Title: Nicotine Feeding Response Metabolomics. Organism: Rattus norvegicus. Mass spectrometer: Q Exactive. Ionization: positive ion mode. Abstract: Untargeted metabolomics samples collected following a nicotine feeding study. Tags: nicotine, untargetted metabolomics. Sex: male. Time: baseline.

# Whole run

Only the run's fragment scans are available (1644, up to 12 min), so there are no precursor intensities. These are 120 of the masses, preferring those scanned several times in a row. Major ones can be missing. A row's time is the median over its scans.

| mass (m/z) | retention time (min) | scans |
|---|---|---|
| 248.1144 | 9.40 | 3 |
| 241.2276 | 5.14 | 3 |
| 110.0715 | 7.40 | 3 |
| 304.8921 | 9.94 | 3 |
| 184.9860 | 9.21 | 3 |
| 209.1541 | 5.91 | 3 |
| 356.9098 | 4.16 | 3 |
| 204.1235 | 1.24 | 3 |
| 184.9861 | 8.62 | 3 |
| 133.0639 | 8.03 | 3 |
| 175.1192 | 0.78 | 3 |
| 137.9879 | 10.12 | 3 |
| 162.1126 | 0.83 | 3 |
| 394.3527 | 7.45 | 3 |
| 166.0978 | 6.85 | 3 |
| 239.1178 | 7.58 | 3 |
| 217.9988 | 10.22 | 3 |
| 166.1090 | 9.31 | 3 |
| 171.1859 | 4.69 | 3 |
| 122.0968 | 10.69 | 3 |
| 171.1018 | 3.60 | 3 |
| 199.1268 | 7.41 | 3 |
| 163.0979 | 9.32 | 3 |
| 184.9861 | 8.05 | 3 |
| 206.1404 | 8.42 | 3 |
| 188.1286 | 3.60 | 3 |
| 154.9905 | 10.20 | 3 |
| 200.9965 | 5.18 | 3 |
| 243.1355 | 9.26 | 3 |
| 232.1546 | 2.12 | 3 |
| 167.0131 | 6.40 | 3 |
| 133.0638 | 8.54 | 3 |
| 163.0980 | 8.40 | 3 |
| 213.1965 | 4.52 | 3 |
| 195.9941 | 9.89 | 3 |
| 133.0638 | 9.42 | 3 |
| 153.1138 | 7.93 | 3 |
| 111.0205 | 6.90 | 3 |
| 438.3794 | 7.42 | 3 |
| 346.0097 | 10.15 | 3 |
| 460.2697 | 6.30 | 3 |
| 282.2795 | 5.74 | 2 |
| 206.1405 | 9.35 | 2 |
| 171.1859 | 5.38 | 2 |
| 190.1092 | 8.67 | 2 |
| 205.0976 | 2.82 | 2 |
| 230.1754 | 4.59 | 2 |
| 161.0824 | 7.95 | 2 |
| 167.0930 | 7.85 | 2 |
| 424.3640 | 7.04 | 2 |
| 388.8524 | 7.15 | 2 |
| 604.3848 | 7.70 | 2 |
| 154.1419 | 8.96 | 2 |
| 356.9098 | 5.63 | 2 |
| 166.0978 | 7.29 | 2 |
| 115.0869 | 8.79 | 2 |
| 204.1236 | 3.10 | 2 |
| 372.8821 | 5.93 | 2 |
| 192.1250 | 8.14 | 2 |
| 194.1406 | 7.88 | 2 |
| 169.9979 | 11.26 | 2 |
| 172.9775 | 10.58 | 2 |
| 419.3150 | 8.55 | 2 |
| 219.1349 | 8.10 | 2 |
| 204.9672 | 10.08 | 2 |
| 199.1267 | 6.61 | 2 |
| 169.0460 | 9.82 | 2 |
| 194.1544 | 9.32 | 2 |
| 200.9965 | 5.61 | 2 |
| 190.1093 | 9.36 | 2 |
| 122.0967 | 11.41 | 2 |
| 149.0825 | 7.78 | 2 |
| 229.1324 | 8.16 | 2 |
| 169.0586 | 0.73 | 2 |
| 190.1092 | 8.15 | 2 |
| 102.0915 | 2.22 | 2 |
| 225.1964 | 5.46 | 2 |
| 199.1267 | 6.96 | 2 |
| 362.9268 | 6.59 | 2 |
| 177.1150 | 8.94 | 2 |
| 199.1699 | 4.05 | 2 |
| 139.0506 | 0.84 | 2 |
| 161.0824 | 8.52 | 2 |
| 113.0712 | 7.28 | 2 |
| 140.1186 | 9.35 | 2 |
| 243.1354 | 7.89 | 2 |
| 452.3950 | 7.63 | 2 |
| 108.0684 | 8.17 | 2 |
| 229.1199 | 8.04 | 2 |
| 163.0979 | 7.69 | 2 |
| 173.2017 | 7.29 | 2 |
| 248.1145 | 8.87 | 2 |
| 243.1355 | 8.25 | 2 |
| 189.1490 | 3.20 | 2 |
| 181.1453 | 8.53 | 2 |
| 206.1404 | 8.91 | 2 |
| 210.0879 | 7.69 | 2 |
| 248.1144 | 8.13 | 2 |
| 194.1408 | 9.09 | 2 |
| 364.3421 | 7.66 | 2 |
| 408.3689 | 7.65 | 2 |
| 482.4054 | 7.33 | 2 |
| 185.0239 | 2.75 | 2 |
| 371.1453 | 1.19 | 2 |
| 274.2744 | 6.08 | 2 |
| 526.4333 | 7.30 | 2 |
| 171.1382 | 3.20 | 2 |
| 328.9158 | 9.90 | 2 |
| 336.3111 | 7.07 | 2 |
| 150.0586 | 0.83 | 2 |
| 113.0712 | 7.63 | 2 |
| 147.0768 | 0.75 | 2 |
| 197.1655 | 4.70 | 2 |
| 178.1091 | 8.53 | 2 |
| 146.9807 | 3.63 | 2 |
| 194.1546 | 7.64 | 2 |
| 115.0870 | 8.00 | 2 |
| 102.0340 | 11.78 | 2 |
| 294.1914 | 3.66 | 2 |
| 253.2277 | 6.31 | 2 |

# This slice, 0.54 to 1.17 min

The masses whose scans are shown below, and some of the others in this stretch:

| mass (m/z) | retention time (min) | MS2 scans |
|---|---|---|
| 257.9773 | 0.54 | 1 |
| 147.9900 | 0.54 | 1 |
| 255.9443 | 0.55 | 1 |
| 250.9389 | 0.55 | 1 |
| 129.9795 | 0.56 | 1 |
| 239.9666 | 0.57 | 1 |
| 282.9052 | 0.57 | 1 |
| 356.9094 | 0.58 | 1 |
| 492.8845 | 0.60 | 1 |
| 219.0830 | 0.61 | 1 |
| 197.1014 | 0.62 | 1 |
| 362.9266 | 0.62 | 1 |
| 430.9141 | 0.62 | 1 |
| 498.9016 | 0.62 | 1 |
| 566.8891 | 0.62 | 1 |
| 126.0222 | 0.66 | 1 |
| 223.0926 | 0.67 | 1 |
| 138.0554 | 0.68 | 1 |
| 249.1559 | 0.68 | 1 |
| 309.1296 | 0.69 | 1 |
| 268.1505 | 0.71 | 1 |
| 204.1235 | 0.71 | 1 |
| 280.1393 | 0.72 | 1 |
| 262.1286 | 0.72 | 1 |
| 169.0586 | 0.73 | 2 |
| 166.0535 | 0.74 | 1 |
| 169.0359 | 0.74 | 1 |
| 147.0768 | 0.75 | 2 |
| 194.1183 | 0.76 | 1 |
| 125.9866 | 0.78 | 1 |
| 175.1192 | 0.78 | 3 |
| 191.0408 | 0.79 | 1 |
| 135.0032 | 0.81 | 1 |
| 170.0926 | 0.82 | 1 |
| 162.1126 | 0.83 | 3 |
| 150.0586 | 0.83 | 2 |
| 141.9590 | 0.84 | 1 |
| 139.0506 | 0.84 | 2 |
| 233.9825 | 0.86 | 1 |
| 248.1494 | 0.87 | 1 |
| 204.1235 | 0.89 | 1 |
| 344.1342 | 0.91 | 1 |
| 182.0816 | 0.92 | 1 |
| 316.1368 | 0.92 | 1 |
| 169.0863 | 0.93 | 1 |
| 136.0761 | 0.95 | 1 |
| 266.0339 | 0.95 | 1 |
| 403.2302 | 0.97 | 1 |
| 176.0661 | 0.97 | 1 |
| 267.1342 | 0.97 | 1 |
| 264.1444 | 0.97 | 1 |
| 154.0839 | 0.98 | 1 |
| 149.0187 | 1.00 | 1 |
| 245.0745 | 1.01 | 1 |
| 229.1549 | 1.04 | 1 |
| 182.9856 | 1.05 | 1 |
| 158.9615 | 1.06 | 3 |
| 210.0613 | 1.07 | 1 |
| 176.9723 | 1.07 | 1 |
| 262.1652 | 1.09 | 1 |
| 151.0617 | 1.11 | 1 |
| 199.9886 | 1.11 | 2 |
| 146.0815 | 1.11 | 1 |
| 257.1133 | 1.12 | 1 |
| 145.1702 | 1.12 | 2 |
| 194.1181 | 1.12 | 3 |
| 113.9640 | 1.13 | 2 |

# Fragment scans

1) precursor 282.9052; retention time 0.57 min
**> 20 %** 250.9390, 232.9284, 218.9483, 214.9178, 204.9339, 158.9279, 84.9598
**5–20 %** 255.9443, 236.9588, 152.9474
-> Reads as inorganic or metal-containing ion. Confidence 0.80.

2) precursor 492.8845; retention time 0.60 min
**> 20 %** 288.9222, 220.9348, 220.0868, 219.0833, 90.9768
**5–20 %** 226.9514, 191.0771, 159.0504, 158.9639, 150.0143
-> Reads as inorganic or metal-containing ion. Confidence 0.80.

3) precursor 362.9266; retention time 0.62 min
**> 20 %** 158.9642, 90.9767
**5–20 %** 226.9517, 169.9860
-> Reads as salt cluster ion. Confidence 0.94.

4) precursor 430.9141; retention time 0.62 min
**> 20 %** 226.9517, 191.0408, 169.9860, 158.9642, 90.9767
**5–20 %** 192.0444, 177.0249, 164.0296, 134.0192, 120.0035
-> Reads as salt cluster ion. A better scan would help confirm this. Confidence 0.78.

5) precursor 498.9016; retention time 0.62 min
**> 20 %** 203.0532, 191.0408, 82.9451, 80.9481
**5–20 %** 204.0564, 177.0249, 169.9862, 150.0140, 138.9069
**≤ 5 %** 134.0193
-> Reads as salt cluster ion. Confidence 0.80.

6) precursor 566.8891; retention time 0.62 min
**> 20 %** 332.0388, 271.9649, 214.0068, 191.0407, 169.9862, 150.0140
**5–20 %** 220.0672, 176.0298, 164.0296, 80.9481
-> Reads as salt cluster ion. A better scan would help confirm this. Confidence 0.78.

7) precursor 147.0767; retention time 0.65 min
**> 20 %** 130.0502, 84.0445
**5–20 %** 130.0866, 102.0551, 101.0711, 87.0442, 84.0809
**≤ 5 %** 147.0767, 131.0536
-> Neutral formula C5H10N2O3 ([M+H]+); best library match Glutamine, SMILES NC(=O)CCC(N)C(=O)O.
Peak formulas, by exact mass:
  m/z 84.0445 C4H6NO+ (loss of CH5NO2)
  m/z 101.0711 C4H9N2O+ (loss of CH2O2)
  m/z 102.0551 C4H8NO2+ (loss of CH3NO)
  m/z 130.0502 C5H8NO3+ (loss of NH3)
  m/z 147.0767 precursor

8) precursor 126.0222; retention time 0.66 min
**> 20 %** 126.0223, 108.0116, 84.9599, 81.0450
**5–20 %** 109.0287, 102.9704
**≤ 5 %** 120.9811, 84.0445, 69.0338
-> Ion formula C2H8NO3S+; adduct and structure open. A better scan would help confirm this.

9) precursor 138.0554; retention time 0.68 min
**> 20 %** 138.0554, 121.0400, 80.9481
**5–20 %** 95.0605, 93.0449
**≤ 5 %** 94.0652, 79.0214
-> Best ion formula, uncertain: C7H8NO2+. Some main peaks are unassigned, so the spectrum may be mixed.

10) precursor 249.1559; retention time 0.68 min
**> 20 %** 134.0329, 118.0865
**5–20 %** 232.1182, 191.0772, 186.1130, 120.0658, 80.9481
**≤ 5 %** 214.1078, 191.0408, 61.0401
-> Low-mass fragments fit 120.0658 C4H10NO3+, 118.0865 C5H12NO2+. Formula: undetermined. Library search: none.

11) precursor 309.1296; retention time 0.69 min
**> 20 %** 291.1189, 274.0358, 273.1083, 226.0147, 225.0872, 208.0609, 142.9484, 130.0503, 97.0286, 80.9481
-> Best ion formula, uncertain: C11H21N2O8+. Confidence 0.89.
Peak formulas, by exact mass:
  m/z 97.0286 C5H5O2+
  m/z 130.0503 C5H8NO3+
  m/z 208.0609 C10H10NO4+
  m/z 225.0872 C10H13N2O4+
  m/z 273.1083 C11H17N2O6+ (loss of 2 H2O)
  m/z 291.1189 C11H19N2O7+ (loss of H2O)
Ranked candidates for C11H20N2O8 [M+H]+:
  NC(=O)CCC(NCC(=O)C(O)C(O)C(O)CO)C(=O)O 0.06
  O=CNC(CCNCC(=O)C(O)C(O)C(O)CO)C(=O)O (in silico) 0.04
  other 0.90

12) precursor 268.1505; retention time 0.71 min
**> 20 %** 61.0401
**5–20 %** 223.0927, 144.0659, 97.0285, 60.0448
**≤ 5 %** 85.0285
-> Mass differences fit C2H7N to 223.0927. Low-mass fragments fit 144.0659 C6H10NO3+, 60.0448 C2H6NO+. Candidate ion formulas, none certain: C9H22N3O6+, score 0.47. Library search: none.

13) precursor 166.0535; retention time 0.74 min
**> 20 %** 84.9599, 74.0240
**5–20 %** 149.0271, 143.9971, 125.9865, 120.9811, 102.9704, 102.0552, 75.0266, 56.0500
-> [M+H]+ of C5H11NO3S, probably Methionine sulfoxide, C[S+]([O-])CCC(N)C(=O)O. Some main peaks are unassigned, so the spectrum may be mixed.

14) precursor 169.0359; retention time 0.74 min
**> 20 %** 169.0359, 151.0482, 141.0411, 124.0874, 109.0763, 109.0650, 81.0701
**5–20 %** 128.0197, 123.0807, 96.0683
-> Ion formula C5H5N4O3+; adduct and structure open. A better scan would help confirm this. Some main peaks are unassigned, so the spectrum may be mixed.

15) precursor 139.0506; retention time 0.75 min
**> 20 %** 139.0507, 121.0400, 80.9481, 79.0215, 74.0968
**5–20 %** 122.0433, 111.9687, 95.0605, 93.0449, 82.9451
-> Tentatively Urocanic acid, O=C(O)C=Cc1cnc[nH]1 (C6H6N2O2, [M+H]+).

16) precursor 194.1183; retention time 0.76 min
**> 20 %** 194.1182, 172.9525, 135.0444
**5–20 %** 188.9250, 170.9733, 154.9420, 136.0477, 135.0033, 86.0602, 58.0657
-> C11H16NO2+; most likely C11H15NO2 as [M+H]+. No structure assigned. Confidence 0.81.
Peak formulas, by exact mass:
  m/z 58.0657 C3H8N+
  m/z 86.0602 C4H8NO+
  m/z 135.0444 C8H7O2+ (loss of C3H9N)
  m/z 194.1182 precursor

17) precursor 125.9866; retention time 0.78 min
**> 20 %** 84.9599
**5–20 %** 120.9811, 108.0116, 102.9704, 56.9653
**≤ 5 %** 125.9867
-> Likely calcium adduct ion: CaC3H4NO2+. Confidence 0.65.

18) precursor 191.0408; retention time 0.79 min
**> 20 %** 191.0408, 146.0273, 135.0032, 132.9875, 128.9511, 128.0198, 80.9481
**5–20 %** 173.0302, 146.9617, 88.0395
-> Elutes with scan 7, and the two masses fit one molecule, C5H10N2O3, as [M+H]+ there and [M+2Na-H]+ here. Without that clue: Mass differences fit H2O to 173.0302. Formula: undetermined. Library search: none.

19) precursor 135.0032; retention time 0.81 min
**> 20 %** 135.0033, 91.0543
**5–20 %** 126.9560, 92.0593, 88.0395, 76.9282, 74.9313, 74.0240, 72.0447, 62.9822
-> Formula: undetermined. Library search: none.

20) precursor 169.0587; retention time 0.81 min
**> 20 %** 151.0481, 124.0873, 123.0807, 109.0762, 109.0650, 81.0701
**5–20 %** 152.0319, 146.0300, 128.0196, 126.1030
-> Elutes with scan 7, and the two masses fit one molecule, C5H10N2O3, as [M+H]+ there and [M+Na]+ here. That would make the ion C5H10N2NaO3+.

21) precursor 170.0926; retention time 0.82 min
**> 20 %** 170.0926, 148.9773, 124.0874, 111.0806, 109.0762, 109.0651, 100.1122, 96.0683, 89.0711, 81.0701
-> C7H12N3O2+; most likely C7H11N3O2 as [M+H]+. No structure assigned.

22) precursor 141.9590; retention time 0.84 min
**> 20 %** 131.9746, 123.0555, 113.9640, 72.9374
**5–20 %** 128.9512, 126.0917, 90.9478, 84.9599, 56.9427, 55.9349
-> Likely iron adduct ion: FeC3H4NO2+. Confidence 0.97.

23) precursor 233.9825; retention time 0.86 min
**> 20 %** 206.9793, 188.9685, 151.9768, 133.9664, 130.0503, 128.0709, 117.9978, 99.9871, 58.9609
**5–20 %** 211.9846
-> Formula: undetermined. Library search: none.

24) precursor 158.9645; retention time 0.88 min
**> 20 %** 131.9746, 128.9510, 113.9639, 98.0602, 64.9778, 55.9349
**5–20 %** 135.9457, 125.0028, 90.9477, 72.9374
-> Reads as salt cluster ion. Confidence 0.80.

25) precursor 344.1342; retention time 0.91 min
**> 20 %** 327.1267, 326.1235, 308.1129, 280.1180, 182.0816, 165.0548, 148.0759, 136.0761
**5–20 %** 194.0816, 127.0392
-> C15H22NO8+; most likely C15H21NO8 as [M+H]+. No structure assigned. Confidence 0.97. Class: Carboxylic acids and derivatives.
Peak formulas, by exact mass:
  m/z 127.0392 C6H7O3+
  m/z 136.0761 C8H10NO+
  m/z 148.0759 C9H10NO+
  m/z 165.0548 C9H9O3+
  m/z 182.0816 C9H12NO3+
  m/z 194.0816 C10H12NO3+
  m/z 280.1180 C14H18NO5+ (loss of CH2O2 + H2O)
  m/z 308.1129 C15H18NO6+ (loss of 2 H2O)
  m/z 326.1235 C15H20NO7+ (loss of H2O)
Ranked candidates for C15H21NO8 [M+H]+:
  N-(1-deoxy-fructopyranos-1-yl)-tyrosine betaine, O=C(O)C(Cc1ccc(O)cc1)NCC1(O)OCC(O)C(O)C1O 0.18
  N-Fructosyl tyrosine, O=C(O)C(Cc1ccc(O)cc1)NCC1(O)OC(CO)C(O)C1O 0.17
  O=C(O)C(Cc1ccc(O)cc1)NCC(=O)C(O)C(O)C(O)CO 0.03
  other 0.62

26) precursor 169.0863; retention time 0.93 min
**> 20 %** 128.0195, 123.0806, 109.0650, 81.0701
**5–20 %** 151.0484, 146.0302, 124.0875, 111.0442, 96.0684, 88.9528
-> C9H13O3+; most likely C9H12O3 as [M+H]+. No structure assigned. Confidence 0.87.
Peak formulas, by exact mass:
  m/z 81.0701 C6H9+ (loss of C3H4O3)
  m/z 109.0650 C7H9O+ (loss of C2H4O2)
  m/z 111.0442 C6H7O2+ (loss of C3H6O)
  m/z 123.0806 C8H11O+ (loss of CH2O2)
Ranked candidates for C9H12O3 [M+H]+:
  3,5-dimethyl-5-(2-oxopropyl)furan-2-one, CC(=O)CC1(C)C=C(C)C(=O)O1 0.13
  3-methyl-2-(3-oxobutyl)-2H-furan-5-one, CC(=O)CCC1OC(=O)C=C1C 0.08
  CC(=O)CCC1=C(C)COC1=O (in silico) 0.07
  CC(=O)CC1OC(=O)C(C)=C1C (in silico) 0.03
  other 0.69

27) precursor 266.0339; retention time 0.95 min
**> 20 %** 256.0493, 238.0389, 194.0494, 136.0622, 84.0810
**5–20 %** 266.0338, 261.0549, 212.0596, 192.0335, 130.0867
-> Likely calcium adduct ion: CaC11H11N2O2Na+. Confidence 0.53.

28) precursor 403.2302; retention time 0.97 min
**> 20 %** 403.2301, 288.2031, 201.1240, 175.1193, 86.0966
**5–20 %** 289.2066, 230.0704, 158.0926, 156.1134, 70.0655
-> C16H31N6O6+; most likely C16H30N6O6 as [M+H]+. No structure assigned. Confidence 0.98.
Peak formulas, by exact mass:
  m/z 70.0655 C4H8N+
  m/z 86.0966 C5H12N+
  m/z 156.1134 C7H14N3O+
  m/z 158.0926 C6H12N3O2+
  m/z 175.1193 C6H15N4O2+
  m/z 201.1240 C9H17N2O3+
  m/z 288.2031 C12H26N5O3+
  m/z 403.2301 precursor
Ranked candidates for C16H30N6O6 [M+H]+:
  aspartylleucylarginine, CC(C)CC(NC(=O)C(N)CC(=O)O)C(=O)NC(CCCN=C(N)N)C(=O)O 0.18
  Asp-Ile-Arg, CCC(C)C(NC(=O)C(N)CC(=O)O)C(=O)NC(CCCN=C(N)N)C(=O)O 0.08
  other 0.74

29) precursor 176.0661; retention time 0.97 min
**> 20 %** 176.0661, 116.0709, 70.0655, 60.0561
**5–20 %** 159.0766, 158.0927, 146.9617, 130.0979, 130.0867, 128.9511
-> Formula: undetermined. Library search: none.

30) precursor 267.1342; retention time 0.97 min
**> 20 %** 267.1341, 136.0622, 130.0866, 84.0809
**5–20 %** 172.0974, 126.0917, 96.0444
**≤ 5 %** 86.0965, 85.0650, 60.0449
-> Ion formula C13H19N2O4+; adduct and structure open. Confidence 0.93. Class: Carboxylic acids and derivatives. A better scan would help confirm this.
Peak formulas, by exact mass:
  m/z 60.0449 C2H6NO+
  m/z 84.0809 C5H10N+
  m/z 85.0650 C5H9O+
  m/z 86.0965 C5H12N+
  m/z 96.0444 C5H6NO+
  m/z 126.0917 C7H12NO+
  m/z 130.0866 C6H12NO2+
  m/z 172.0974 C8H14NO3+ (loss of C5H5NO)
  m/z 267.1341 precursor
Ranked candidates for C13H18N2O4 [M+H]+:
  CC(=O)NC(CCCCn1ccc(=O)cc1)C(=O)O (in silico) 0.10
  CC(=O)NC(CCCC[n+]1cccc(O)c1)C(=O)[O-] (in silico) 0.03
  other 0.87

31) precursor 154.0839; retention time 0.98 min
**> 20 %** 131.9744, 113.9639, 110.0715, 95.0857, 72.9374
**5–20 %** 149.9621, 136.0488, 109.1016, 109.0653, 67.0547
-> Best ion formula, uncertain: C8H12NO2+.

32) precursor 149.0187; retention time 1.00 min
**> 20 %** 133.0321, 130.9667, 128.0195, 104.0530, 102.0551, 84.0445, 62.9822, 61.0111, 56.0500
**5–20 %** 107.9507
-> Formula: undetermined. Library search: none.

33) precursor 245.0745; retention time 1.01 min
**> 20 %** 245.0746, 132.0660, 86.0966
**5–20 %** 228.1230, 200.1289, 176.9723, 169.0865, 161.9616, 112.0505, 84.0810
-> Best ion formula, uncertain: C7H14N2NaO6+. This ion alone may not settle the call. Confidence 0.69.
Peak formulas, by exact mass:
  m/z 84.0810 C5H10N+
  m/z 86.0966 C5H12N+
  m/z 132.0660 C5H10NO3+
  m/z 245.0746 precursor

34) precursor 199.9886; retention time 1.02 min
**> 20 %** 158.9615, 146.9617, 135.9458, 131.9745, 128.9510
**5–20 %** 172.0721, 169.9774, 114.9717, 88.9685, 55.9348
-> Reads as inorganic or metal-containing ion. Confidence 0.80.

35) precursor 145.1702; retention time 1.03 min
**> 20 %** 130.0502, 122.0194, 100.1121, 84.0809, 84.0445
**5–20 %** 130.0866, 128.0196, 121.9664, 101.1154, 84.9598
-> C8H21N2+; most likely C8H20N2 as [M+H]+. No structure assigned. Some main peaks are unassigned, so the spectrum may be mixed.

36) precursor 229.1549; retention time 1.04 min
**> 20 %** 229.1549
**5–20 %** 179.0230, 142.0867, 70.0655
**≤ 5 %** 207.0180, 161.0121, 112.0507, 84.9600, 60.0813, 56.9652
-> Best ion formula, uncertain: C11H21N2O3+.

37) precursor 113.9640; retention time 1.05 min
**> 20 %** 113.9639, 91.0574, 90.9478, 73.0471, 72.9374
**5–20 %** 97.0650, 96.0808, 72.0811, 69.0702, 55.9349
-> Likely iron adduct ion: FeC2H4NO+. Confidence 0.97.

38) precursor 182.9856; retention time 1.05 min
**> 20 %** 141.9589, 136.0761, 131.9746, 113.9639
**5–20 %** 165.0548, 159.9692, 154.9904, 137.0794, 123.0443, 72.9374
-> Likely iron adduct ion: FeC5H7N2O2+. Confidence 0.77.

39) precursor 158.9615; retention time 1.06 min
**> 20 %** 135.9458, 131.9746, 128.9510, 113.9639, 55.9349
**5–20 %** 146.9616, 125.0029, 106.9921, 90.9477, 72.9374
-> Reads as salt cluster ion. Confidence 0.80.

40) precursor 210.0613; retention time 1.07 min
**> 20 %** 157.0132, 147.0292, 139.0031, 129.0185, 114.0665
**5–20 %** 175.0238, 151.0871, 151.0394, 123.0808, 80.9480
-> [M+NH4]+ of C6H8O7, probably Citric acid, O=C(O)CC(O)(CC(=O)O)C(=O)O. Confidence 0.88. Class: Carboxylic acids and derivatives.
Peak formulas, by exact mass:
  m/z 129.0185 C5H5O4+
  m/z 147.0292 C5H7O5+ (loss of CH5NO2)
  m/z 157.0132 C6H5O5+ (loss of 2 H2O + NH3)
  m/z 175.0238 C6H7O6+ (loss of H2O + NH3)
Ranked candidates for C6H8O7 [M+NH4]+:
  Citric acid, O=C(O)CC(O)(CC(=O)O)C(=O)O 0.88
  other 0.12

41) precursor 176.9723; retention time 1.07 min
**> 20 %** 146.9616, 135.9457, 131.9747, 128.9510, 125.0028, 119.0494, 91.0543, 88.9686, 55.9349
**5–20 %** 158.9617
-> Reads as inorganic or metal-containing ion. Confidence 0.80.

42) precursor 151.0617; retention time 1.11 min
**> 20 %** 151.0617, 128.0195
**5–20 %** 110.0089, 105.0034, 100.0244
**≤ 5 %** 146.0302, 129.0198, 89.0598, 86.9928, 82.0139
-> Best ion formula, uncertain: C5H12NO2S+. The selected precursor is its M+1 isotope peak.

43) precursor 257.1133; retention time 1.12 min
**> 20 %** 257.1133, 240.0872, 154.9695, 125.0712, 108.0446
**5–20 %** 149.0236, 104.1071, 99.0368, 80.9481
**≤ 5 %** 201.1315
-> Tentatively 1-(beta-Ribofuranosyl)-1,4-dihydronicotinamide, NC(=O)C1=CN(C2OC(CO)C(O)C2O)C=CC1 (C11H16N2O5, [M+H]+). Confidence 0.53.
Peak formulas, by exact mass:
  m/z 104.1071 C5H14NO+
  m/z 108.0446 C6H6NO+
  m/z 125.0712 C6H9N2O+
  m/z 149.0236 C8H5O3+
  m/z 240.0872 C11H14NO5+ (loss of NH3)
  m/z 257.1133 precursor
Ranked candidates for C11H16N2O5 [M+H]+:
  1-(beta-Ribofuranosyl)-1,4-dihydronicotinamide, NC(=O)C1=CN(C2OC(CO)C(O)C2O)C=CC1 0.53
  NC(=O)C1=CN(C2(O)COC(CO)C2O)C=CC1 0.03
  other 0.44

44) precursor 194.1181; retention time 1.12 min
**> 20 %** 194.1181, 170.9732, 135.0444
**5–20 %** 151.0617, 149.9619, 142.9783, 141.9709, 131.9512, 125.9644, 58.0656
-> Ion formula C11H16NO2+; adduct and structure open. A better scan would help confirm this.

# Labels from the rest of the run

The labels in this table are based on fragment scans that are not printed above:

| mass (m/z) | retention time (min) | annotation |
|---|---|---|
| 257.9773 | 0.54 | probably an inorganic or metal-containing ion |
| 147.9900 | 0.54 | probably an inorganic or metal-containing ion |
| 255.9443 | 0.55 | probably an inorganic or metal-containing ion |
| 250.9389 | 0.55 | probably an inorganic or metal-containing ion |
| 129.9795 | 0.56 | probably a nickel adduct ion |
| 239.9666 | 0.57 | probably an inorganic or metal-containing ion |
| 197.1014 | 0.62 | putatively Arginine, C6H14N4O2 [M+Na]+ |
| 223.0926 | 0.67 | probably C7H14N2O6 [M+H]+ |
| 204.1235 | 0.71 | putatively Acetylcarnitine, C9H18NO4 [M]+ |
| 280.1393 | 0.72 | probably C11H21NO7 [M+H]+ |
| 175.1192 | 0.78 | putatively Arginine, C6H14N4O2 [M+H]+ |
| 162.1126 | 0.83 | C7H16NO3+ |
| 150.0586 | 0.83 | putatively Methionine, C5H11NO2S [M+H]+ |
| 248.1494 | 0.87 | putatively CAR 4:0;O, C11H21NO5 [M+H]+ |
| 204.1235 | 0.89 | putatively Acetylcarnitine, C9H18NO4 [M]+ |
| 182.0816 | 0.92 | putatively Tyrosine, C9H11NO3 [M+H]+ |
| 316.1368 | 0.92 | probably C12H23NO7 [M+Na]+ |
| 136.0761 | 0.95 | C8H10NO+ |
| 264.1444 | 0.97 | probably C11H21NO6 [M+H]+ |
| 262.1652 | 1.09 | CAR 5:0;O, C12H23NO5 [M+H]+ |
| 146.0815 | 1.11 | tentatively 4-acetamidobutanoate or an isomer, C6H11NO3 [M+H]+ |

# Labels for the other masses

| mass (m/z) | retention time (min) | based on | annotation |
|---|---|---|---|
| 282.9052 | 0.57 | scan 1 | probably an inorganic or metal-containing ion |
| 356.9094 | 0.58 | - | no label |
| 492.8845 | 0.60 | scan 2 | probably an inorganic or metal-containing ion |
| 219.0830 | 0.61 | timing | probably [M+2Na-H]+ of the molecule that gives 197.1014 (putatively Arginine) |
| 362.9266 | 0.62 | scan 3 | probably a salt cluster ion |
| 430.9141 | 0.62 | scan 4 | probably a salt cluster ion |
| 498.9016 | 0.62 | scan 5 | probably a salt cluster ion |
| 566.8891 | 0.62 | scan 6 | probably a salt cluster ion |
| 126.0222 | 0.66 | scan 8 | probably C2H8NO3S+ |
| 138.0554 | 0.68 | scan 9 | tentatively C7H8NO2+ (the spectrum may be mixed) |
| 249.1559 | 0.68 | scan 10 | no label |
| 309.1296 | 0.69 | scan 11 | tentatively C11H21N2O8+ |
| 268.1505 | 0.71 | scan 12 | no label |
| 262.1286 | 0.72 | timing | probably [M+H-H2O]+ of the molecule that gives 280.1393 (C11H21NO7) |
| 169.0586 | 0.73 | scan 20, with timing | probably [M+Na]+ of the molecule that gives 147.0768 (putatively Glutamine) |
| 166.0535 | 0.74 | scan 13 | likely Methionine sulfoxide, C5H11NO3S [M+H]+ (the spectrum may be mixed) |
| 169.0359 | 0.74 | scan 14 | probably C5H5N4O3+ (the spectrum may be mixed) |
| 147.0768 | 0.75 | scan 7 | putatively Glutamine, C5H10N2O3 [M+H]+ |
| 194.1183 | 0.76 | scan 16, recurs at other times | probably C11H15NO2 [M+H]+ (perhaps background, or a peak's tail) |
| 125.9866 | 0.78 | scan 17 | probably a calcium adduct ion |
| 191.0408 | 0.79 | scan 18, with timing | probably [M+2Na-H]+ of the molecule that gives 147.0768 (putatively Glutamine) |
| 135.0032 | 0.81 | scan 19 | no label |
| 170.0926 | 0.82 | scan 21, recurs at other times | probably C7H11N3O2 [M+H]+ (perhaps background, or a peak's tail) |
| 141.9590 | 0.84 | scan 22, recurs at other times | probably an iron adduct ion (perhaps background, or a peak's tail) |
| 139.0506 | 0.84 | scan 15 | tentatively Urocanic acid, C6H6N2O2 [M+H]+ |
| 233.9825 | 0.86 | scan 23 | no label |
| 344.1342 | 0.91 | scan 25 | probably C15H21NO8 [M+H]+ |
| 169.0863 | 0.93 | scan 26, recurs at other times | probably C9H12O3 [M+H]+ (perhaps background, or a peak's tail) |
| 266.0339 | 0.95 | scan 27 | probably a calcium adduct ion |
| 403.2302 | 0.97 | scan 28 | probably C16H30N6O6 [M+H]+ |
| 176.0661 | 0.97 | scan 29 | no label |
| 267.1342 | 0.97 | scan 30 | probably C13H19N2O4+ |
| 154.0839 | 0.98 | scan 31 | tentatively C8H12NO2+ |
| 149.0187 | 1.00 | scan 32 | no label |
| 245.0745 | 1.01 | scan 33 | tentatively C7H14N2NaO6+ |
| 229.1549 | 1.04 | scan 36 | tentatively C11H21N2O3+ |
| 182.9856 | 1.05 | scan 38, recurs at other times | probably an iron adduct ion (perhaps background, or a peak's tail) |
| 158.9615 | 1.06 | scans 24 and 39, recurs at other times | probably a salt cluster ion (perhaps background, or a peak's tail) |
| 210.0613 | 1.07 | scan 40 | likely Citric acid, C6H8O7 [M+NH4]+ |
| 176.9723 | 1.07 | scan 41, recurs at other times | probably an inorganic or metal-containing ion (perhaps background, or a peak's tail) |
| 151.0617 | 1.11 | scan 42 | perhaps an isotope peak of C5H12NO2S+ |
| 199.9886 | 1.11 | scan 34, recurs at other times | probably an inorganic or metal-containing ion (perhaps background, or a peak's tail) |
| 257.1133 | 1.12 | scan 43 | tentatively 1-(beta-Ribofuranosyl)-1,4-dihydronicotinamide, C11H16N2O5 [M+H]+ |
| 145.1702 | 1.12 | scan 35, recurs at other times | probably C8H20N2 [M+H]+ (the spectrum may be mixed) (perhaps background, or a peak's tail) |
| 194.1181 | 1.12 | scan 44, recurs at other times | probably C11H16NO2+ (perhaps background, or a peak's tail) |
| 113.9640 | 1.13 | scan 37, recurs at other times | probably an iron adduct ion (perhaps background, or a peak's tail) |

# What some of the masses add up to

- At 0.62 min, 2 masses probably come from one molecule, putatively Arginine (C6H14N4O2): 197.1014 [M+Na]+ and 219.0830 [M+2Na-H]+.
- At 0.72 min, 2 masses probably come from one molecule, C11H21NO7: 280.1393 [M+H]+ and 262.1286 [M+H-H2O]+.
- At 0.75 min, 3 masses probably come from one molecule, putatively Glutamine (C5H10N2O3): 147.0768 [M+H]+, 169.0586 [M+Na]+ and 191.0408 [M+2Na-H]+.